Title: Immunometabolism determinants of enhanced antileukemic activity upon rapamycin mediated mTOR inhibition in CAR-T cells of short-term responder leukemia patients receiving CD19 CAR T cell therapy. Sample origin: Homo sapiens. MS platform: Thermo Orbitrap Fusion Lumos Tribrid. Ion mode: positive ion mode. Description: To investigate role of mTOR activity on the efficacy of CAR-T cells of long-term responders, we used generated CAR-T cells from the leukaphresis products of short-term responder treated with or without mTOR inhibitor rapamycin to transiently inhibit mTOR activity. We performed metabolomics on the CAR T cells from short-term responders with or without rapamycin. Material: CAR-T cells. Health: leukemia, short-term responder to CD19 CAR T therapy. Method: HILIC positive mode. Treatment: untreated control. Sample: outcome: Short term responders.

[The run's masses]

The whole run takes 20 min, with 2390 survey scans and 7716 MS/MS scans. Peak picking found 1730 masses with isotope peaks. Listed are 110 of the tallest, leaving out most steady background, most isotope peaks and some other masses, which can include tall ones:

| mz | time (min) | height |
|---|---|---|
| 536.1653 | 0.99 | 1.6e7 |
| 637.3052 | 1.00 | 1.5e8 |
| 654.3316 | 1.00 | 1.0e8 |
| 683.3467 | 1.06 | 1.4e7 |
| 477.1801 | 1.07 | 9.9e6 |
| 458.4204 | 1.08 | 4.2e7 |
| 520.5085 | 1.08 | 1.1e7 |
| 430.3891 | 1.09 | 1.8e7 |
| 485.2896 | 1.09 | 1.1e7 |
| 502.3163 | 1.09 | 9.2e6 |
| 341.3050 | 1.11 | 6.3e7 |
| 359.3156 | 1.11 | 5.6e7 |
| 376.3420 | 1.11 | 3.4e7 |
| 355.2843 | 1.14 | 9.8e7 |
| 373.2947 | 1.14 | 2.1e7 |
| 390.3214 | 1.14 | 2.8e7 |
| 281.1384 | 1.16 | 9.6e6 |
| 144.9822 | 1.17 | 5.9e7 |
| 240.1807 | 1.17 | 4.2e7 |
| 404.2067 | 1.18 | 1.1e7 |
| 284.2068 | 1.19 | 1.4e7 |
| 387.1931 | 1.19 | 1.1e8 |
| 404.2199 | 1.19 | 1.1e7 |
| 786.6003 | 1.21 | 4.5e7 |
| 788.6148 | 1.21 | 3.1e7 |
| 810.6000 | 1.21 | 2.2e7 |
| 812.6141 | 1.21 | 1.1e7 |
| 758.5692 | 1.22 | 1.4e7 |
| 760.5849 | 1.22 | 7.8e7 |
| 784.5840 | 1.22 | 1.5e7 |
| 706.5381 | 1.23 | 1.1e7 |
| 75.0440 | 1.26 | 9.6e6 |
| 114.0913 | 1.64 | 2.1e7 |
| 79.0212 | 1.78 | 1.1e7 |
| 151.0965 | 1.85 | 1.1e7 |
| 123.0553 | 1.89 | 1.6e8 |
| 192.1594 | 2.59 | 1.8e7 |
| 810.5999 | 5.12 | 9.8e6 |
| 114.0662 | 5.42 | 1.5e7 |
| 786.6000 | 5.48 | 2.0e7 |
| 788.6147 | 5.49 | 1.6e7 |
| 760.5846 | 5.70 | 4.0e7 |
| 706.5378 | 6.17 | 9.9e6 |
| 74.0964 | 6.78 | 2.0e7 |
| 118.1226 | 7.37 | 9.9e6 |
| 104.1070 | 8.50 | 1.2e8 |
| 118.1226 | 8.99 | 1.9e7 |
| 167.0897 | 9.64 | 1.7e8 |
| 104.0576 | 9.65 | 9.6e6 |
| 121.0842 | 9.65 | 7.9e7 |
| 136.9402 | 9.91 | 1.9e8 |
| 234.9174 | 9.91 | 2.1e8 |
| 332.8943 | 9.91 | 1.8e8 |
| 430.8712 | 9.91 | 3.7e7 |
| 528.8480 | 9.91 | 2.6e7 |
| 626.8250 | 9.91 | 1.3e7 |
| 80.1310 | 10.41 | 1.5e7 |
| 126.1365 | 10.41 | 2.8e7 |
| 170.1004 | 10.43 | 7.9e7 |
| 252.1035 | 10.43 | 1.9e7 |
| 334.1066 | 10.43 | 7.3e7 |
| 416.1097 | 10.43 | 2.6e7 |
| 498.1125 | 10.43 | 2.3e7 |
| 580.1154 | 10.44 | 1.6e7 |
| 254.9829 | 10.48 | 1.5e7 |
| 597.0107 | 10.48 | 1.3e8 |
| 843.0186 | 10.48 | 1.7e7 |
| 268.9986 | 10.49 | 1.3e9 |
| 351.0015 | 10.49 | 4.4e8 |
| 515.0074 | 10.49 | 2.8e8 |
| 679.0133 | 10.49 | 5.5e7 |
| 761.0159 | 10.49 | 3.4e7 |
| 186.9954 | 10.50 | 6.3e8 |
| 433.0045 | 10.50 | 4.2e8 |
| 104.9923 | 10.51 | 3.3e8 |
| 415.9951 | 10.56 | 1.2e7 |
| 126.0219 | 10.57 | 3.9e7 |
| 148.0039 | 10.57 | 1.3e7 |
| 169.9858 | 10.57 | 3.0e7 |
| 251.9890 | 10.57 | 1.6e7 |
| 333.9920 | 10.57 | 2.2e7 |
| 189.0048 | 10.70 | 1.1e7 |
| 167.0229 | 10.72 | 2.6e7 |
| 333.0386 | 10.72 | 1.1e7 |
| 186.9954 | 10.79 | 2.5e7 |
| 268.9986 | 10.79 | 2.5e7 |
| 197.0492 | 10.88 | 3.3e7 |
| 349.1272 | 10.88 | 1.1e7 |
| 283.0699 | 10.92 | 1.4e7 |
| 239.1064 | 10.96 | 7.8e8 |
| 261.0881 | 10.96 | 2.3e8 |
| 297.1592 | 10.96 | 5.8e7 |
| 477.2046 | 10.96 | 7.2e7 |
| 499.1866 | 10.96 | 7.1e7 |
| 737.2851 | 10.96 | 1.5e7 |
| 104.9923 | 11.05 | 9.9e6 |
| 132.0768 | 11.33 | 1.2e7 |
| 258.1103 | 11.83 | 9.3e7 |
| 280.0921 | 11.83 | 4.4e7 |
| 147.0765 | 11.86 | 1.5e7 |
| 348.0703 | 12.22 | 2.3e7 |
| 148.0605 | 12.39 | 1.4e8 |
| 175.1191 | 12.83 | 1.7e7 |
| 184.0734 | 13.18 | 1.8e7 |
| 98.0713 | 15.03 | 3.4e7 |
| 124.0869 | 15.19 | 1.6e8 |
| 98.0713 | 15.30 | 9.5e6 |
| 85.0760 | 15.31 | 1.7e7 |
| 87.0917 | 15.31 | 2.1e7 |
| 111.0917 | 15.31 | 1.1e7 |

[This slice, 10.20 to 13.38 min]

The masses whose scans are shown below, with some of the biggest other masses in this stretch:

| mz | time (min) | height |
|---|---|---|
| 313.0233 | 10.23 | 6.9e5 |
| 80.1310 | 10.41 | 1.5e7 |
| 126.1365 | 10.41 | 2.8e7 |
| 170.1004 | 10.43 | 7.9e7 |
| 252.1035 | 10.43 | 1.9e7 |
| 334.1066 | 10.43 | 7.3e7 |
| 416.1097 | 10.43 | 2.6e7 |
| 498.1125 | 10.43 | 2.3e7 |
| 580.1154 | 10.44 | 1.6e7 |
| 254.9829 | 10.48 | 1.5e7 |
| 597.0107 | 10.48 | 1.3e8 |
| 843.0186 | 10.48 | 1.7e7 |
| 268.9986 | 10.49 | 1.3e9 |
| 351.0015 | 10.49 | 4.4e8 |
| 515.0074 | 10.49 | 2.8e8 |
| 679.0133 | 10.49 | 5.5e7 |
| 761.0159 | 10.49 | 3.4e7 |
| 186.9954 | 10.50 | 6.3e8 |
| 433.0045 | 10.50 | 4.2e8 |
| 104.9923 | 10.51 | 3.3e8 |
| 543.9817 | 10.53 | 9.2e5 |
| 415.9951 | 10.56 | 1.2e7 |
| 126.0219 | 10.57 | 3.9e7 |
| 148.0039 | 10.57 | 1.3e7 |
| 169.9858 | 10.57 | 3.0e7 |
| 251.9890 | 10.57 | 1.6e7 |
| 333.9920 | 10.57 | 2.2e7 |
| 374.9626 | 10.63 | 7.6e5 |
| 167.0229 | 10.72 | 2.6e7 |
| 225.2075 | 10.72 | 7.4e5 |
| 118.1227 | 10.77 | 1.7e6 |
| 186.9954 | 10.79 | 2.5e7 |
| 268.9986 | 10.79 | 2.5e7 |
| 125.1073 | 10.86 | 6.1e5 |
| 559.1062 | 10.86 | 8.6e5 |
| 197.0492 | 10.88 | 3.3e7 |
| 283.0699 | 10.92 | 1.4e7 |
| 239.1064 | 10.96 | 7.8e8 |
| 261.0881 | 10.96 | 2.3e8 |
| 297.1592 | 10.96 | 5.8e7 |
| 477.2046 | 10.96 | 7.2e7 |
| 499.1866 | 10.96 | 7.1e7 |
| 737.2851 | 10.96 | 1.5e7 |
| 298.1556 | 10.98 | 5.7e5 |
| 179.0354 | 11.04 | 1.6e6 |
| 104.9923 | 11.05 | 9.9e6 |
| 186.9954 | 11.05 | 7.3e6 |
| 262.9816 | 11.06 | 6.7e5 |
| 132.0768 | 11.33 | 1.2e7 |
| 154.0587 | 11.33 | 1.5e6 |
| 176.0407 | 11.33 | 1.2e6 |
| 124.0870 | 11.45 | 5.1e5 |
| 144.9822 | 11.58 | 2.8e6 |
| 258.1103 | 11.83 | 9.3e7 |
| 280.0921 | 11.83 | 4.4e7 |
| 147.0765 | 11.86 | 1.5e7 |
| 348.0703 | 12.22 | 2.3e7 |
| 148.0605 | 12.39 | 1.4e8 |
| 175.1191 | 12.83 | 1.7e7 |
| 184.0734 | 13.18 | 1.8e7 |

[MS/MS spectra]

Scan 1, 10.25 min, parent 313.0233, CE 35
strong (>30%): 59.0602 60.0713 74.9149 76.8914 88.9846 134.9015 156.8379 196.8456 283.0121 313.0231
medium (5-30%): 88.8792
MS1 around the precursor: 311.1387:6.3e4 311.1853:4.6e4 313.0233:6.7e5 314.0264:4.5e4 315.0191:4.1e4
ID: Likely inorganic or metal-containing ion.

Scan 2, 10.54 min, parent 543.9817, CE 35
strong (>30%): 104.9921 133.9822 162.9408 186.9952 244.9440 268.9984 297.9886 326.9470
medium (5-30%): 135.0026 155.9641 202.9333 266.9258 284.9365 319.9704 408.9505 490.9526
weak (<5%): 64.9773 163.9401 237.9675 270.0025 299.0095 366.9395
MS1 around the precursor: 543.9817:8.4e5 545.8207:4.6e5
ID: Likely inorganic or metal-containing ion.

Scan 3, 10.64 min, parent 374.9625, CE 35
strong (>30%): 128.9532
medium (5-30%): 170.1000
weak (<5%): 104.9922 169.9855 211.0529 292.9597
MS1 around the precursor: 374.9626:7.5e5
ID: Likely inorganic or metal-containing ion.

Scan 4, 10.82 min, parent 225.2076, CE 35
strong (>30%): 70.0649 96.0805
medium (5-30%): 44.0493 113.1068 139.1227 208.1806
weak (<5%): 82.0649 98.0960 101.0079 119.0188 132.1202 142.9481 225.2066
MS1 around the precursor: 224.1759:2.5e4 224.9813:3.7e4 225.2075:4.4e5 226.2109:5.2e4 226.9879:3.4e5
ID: Ion C12H25N4+, likely [M+H]+ of C12H24N4; structure open.
Assigned peaks:
- 44.0493 C2H6N+ (loss of C10H19N3)
- 70.0649 C4H8N+ (loss of C8H17N3)
- 96.0805 C6H10N+ (loss of C6H15N3)
- 113.1068 C6H13N2+ (loss of C6H12N2)
- 139.1227 C8H15N2+ (loss of C4H10N2)
- 208.1806 C12H22N3+ (loss of NH3)
- 225.2066 C12H25N4+ precursor
Candidates for C12H24N4 [M+H]+, with the chance of each:
- CC1CC2NC(C)NC3NC(C)CC(N1)C23 19%
- 5,12-dimethyl-1,4,8,11-tetrazacyclotetradeca-4,11-diene, CC1=NCCNCCC(C)=NCCNCC1 8%
- CC1CC2NC(C)CC3NC(C)CC(N1)N32 7%
- none of these 66%

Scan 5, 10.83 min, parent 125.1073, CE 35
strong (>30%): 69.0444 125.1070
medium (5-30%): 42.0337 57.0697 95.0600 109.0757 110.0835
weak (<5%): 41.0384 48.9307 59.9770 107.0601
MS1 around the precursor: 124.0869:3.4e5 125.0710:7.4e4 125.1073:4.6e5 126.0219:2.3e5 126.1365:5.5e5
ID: Composition C7H13N2+; not identified further. Class: Azoles.
Assigned peaks:
- 41.0384 C3H5+ (loss of C4H8N2)
- 42.0337 C2H4N+ (loss of C5H9N)
- 57.0697 C4H9+ (loss of C3H4N2)
- 69.0444 C3H5N2+ (loss of C4H8)
- 95.0600 C5H7N2+ (loss of C2H6)
- 109.0757 C6H9N2+ (loss of CH4)
- 125.1070 C7H13N2+ precursor

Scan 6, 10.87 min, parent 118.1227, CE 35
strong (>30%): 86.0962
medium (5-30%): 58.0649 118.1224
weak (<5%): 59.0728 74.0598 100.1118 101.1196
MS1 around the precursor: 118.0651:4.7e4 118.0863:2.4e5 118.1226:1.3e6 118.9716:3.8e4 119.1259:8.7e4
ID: Composition C6H16NO+; not identified further.
Assigned peaks:
- 58.0649 C3H8N+ (loss of C3H8O)
- 86.0962 C5H12N+ (loss of CH4O)
- 118.1224 C6H16NO+ precursor

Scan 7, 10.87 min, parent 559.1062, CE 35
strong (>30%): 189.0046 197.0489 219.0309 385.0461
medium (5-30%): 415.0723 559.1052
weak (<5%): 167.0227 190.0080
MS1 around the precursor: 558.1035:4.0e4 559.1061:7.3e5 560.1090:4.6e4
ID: Ranked ion formulas (unconfirmed): C29H18F3N4O3S+, score 0.11. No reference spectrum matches.

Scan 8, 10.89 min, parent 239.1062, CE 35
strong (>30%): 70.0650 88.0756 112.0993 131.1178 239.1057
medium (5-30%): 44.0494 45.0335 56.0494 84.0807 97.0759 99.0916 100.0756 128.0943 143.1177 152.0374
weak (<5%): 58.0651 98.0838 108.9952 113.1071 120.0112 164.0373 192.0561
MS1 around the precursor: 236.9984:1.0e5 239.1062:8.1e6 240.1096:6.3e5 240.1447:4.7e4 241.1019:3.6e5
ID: 4-(2-Hydroxyethyl)-1-piperazineethanesulfonic acid, C8H18N2O4S, [M+H]+, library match (level 2). SMILES N1(CCS(=O)(=O)[O-])CC[NH+](CCO)CC1. Belongs to Organoheterocyclic compounds > Diazinanes.
Assigned peaks:
- 44.0494 C2H6N+ (loss of C6H13NO4S)
- 45.0335 C2H5O+ (loss of C6H14N2O3S)
- 58.0651 C3H8N+ (loss of C5H11NO4S)
- 70.0650 C4H8N+ (loss of C4H11NO4S)
- 84.0807 C5H10N+ (loss of C3H9NO4S)
- 88.0756 C4H10NO+ (loss of C4H9NO3S)
- 97.0759 C5H9N2+
- 99.0916 C5H11N2+ (loss of C3H8O4S)
- 100.0756 C5H10NO+ (loss of C3H9NO3S)
- 131.1178 C6H15N2O+ (loss of C2H4O3S)
- 143.1177 C7H15N2O+ (loss of CH4O3S)
- 152.0374 C4H10NO3S+ (loss of C4H9NO)
- 164.0373 C5H10NO3S+ (loss of C3H9NO)
- 239.1057 C8H19N2O4S+ precursor

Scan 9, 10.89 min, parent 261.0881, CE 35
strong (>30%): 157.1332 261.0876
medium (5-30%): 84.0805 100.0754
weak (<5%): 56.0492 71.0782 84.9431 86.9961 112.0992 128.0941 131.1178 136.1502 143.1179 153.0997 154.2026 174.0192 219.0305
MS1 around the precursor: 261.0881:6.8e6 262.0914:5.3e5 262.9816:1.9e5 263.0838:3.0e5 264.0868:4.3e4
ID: Elutes with scan 8, and together they fit one molecule, C8H18N2O4S, as [M+H]+ there and [M+Na]+ here. [M+Na]+ of C8H18N2O4S: 4-(2-Hydroxyethyl)-1-piperazineethanesulfonic acid, O=S(=O)(O)CCN1CCN(CCO)CC1. Class: Diazinanes.
Assigned peaks:
- 56.0492 C3H6N+
- 84.0805 C5H10N+ (loss of C3H8NNaO4S)
- 100.0754 C5H10NO+ (loss of C3H8NNaO3S)
- 131.1178 C6H15N2O+ (piece *N1CCN(CCO)CC1)
- 143.1179 C7H15N2O+ (piece *CN1CCN(CCO)CC1)
- 153.0997 C6H14N2NaO+ (loss of C2H4O3S)
- 157.1332 C8H17N2O+ (piece *CCN1CCN(CCO)CC1)
- 174.0192 C4H9NNaO3S+ (loss of C4H9NO)
- 261.0876 C8H18N2NaO4S+ precursor
Candidates for C8H18N2O4S [M+Na]+, with the chance of each:
- 4-(2-Hydroxyethyl)-1-piperazineethanesulfonic acid, O=S(=O)(O)CCN1CCN(CCO)CC1 97%
- none of these 3%

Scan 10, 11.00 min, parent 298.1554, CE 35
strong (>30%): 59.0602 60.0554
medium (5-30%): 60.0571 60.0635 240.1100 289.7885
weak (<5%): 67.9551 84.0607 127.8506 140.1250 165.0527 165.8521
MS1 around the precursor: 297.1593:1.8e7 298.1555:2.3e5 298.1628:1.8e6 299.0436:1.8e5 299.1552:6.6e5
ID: By mass alone: 59.0602 C2H7N2+. Ranked ion formulas (unconfirmed): C17H20N3O2+, score 0.78. If right, neutral C17H19N3O2, [M+H]+. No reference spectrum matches. The spectrum may be mixed.

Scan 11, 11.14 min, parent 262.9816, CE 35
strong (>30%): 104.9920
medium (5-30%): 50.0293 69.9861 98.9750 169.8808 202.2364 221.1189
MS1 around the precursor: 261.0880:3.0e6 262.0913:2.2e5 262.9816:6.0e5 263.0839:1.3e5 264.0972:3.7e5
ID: Likely inorganic or metal-containing ion. This scan alone may not settle the call.

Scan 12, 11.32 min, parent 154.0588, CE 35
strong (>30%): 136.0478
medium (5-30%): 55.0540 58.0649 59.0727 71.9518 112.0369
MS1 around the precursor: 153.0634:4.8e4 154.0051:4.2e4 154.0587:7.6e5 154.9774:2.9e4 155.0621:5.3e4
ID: [M+Na]+ of C4H9N3O2, probably Creatine, CN(CC(=O)O)C(=N)N.
Assigned peaks:
- 58.0649 C3H8N+ (loss of CHN2NaO2)
- 112.0369 C3H7NNaO2+ (loss of CH2N2)
- 136.0478 C4H7N3NaO+ (loss of H2O)
Candidates for C4H9N3O2 [M+Na]+, with the chance of each:
- Creatine, CN(CC(=O)O)C(=N)N 72%
- none of these 28%

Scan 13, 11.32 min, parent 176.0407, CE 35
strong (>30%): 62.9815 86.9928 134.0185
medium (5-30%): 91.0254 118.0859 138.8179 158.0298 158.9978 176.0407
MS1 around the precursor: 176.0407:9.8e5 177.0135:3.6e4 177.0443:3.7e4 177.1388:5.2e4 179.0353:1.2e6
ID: Appears at about the same time as scan 12, and together they fit one molecule, C4H9N3O2, as [M+Na]+ there and [M+2Na-H]+ here. From this scan alone: Neutral losses: H2O to 158.0298. No formula scored well. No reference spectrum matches.

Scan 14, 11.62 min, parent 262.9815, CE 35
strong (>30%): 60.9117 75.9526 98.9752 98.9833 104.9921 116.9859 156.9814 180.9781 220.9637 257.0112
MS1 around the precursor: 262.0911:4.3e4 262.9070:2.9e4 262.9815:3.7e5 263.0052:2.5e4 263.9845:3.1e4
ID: Likely inorganic or metal-containing ion.

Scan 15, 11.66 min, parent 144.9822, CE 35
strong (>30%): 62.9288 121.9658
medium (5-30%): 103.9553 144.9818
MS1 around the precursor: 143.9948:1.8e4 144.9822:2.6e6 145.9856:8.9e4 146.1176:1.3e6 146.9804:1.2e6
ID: Likely inorganic or metal-containing ion.

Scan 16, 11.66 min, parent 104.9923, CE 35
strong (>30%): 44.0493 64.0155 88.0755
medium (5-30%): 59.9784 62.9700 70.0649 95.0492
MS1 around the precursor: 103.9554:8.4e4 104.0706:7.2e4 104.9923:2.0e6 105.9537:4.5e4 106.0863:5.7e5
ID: No formula scored well. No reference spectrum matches.

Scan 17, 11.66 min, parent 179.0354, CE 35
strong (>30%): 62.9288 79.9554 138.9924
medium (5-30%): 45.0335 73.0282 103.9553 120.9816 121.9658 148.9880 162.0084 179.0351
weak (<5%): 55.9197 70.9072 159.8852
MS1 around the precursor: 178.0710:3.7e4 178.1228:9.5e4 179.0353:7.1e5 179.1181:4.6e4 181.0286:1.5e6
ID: By mass alone: 73.0282 C3H5O2+, 45.0335 C2H5O+. No formula scored well. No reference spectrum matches.

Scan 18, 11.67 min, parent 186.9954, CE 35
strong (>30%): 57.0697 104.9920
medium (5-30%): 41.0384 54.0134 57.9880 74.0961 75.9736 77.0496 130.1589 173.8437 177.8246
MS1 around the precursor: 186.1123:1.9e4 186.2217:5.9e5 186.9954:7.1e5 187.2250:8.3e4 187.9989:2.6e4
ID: No formula scored well. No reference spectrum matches.

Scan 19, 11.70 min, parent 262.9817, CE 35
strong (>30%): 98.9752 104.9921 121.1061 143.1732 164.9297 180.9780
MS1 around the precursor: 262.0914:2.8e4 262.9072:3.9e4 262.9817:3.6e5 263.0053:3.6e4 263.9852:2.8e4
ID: Likely inorganic or metal-containing ion.

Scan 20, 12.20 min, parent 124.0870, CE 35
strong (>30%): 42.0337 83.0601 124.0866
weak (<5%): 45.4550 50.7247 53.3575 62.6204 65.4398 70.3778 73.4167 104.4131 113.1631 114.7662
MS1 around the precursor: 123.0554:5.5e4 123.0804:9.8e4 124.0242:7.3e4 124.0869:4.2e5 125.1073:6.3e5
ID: Composition C6H10N3+; not identified further.
Assigned peaks:
- 42.0337 C2H4N+ (loss of C4H6N2)
- 83.0601 C4H7N2+ (loss of C2H3N)
- 124.0866 C6H10N3+ precursor

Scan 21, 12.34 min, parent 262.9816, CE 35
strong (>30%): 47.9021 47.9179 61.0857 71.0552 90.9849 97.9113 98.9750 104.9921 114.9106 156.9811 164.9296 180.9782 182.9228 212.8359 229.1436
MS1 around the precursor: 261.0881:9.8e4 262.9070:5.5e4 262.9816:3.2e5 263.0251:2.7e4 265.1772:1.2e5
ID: Likely inorganic or metal-containing ion.

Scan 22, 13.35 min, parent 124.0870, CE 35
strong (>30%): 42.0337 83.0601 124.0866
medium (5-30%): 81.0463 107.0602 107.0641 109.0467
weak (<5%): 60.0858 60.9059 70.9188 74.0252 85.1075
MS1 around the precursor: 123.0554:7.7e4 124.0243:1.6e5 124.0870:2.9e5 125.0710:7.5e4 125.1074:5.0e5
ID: Composition C6H10N3+; not identified further. This scan alone may not settle the call.
Assigned peaks:
- 42.0337 C2H4N+ (loss of C4H6N2)
- 83.0601 C4H7N2+ (loss of C2H3N)
- 107.0602 C6H7N2+ (loss of NH3)
- 124.0866 C6H10N3+ precursor

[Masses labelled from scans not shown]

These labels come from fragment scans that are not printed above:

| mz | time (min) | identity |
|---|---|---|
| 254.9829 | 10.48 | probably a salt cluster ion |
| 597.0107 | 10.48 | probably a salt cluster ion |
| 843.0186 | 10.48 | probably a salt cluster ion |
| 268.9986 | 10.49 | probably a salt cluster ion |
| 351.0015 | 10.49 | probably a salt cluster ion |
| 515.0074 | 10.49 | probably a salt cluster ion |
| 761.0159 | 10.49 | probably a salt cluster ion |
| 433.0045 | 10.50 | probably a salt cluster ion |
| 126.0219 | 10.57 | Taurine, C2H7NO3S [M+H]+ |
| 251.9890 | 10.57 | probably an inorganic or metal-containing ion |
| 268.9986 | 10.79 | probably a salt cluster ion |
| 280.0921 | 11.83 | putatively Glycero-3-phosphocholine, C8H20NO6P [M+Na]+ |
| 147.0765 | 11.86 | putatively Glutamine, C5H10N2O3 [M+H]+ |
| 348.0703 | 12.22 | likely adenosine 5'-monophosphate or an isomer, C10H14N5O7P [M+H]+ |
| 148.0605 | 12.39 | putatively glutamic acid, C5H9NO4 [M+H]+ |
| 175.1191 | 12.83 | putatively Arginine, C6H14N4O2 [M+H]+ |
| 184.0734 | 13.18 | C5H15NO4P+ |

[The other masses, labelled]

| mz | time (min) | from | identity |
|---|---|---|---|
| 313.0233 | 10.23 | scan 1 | probably an inorganic or metal-containing ion |
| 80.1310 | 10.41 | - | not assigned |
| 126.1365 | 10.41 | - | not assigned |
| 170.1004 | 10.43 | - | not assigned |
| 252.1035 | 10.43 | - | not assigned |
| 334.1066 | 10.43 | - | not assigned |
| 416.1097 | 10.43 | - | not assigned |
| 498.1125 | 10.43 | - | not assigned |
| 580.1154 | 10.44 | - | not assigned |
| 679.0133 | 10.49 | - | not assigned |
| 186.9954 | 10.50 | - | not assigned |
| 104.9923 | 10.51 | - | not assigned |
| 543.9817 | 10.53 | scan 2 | probably an inorganic or metal-containing ion |
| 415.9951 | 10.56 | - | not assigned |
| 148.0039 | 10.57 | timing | probably [M+Na]+ of the molecule that gives 126.0219 (Taurine) |
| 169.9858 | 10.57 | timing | probably [M+2Na-H]+ of the molecule that gives 126.0219 (Taurine) |
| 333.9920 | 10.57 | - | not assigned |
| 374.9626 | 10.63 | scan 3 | probably an inorganic or metal-containing ion |
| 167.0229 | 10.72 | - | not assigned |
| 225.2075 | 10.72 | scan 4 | probably C12H24N4 [M+H]+ |
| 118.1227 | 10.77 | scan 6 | C6H16NO+ |
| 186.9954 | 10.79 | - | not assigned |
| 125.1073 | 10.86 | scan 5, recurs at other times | C7H13N2+ (perhaps background, or a peak's tail) |
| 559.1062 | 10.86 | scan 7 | not assigned |
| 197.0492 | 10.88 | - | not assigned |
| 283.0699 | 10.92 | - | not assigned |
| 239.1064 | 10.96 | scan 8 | putatively 4-(2-Hydroxyethyl)-1-piperazineethanesulfonic acid, C8H18N2O4S [M+H]+, usually a lab contaminant |
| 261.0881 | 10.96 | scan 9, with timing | probably [M+Na]+ of the molecule that gives 239.1064 (C8H18N2O4S), usually a lab contaminant |
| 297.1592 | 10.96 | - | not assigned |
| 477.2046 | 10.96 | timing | probably [2M+H]+ of the molecule that gives 239.1064 (C8H18N2O4S), usually a lab contaminant |
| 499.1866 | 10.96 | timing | probably [2M+Na]+ of the molecule that gives 239.1064 (C8H18N2O4S), usually a lab contaminant |
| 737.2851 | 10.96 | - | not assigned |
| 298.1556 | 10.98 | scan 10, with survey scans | probably an isotope peak of 297.1592 |
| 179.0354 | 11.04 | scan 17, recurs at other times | not assigned (perhaps background, or a peak's tail) |
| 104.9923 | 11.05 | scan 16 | not assigned |
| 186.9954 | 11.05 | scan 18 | not assigned |
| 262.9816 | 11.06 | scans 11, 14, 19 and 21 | probably an inorganic or metal-containing ion |
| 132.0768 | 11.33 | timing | probably [M+H]+ of the molecule that gives 154.0587 (likely Creatine) |
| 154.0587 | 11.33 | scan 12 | likely Creatine, C4H9N3O2 [M+Na]+ |
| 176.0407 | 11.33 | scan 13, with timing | probably [M+2Na-H]+ of the molecule that gives 154.0587 (likely Creatine) |
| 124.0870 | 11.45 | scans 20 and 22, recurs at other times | C6H10N3+ (perhaps background, or a peak's tail) |
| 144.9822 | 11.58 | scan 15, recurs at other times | probably an inorganic or metal-containing ion (perhaps background, or a peak's tail) |
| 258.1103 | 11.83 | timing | probably [M+H]+ of the molecule that gives 280.0921 (putatively Glycero-3-phosphocholine) |

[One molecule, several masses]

- At 10.57 min, 3 masses probably come from one molecule, Taurine (C2H7NO3S): 126.0219 [M+H]+, 148.0039 [M+Na]+ and 169.9858 [M+2Na-H]+.
- At 10.96 min, 4 masses probably come from one molecule, putatively 4-(2-Hydroxyethyl)-1-piperazineethanesulfonic acid (C8H18N2O4S), usually a lab contaminant: 239.1064 [M+H]+, 261.0881 [M+Na]+, 477.2046 [2M+H]+ and 499.1866 [2M+Na]+.
- At 11.33 min, 3 masses probably come from one molecule, likely Creatine (C4H9N3O2): 154.0587 [M+Na]+, 132.0768 [M+H]+ and 176.0407 [M+2Na-H]+.
- At 11.83 min, 2 masses probably come from one molecule, putatively Glycero-3-phosphocholine (C8H20NO6P): 280.0921 [M+Na]+ and 258.1103 [M+H]+.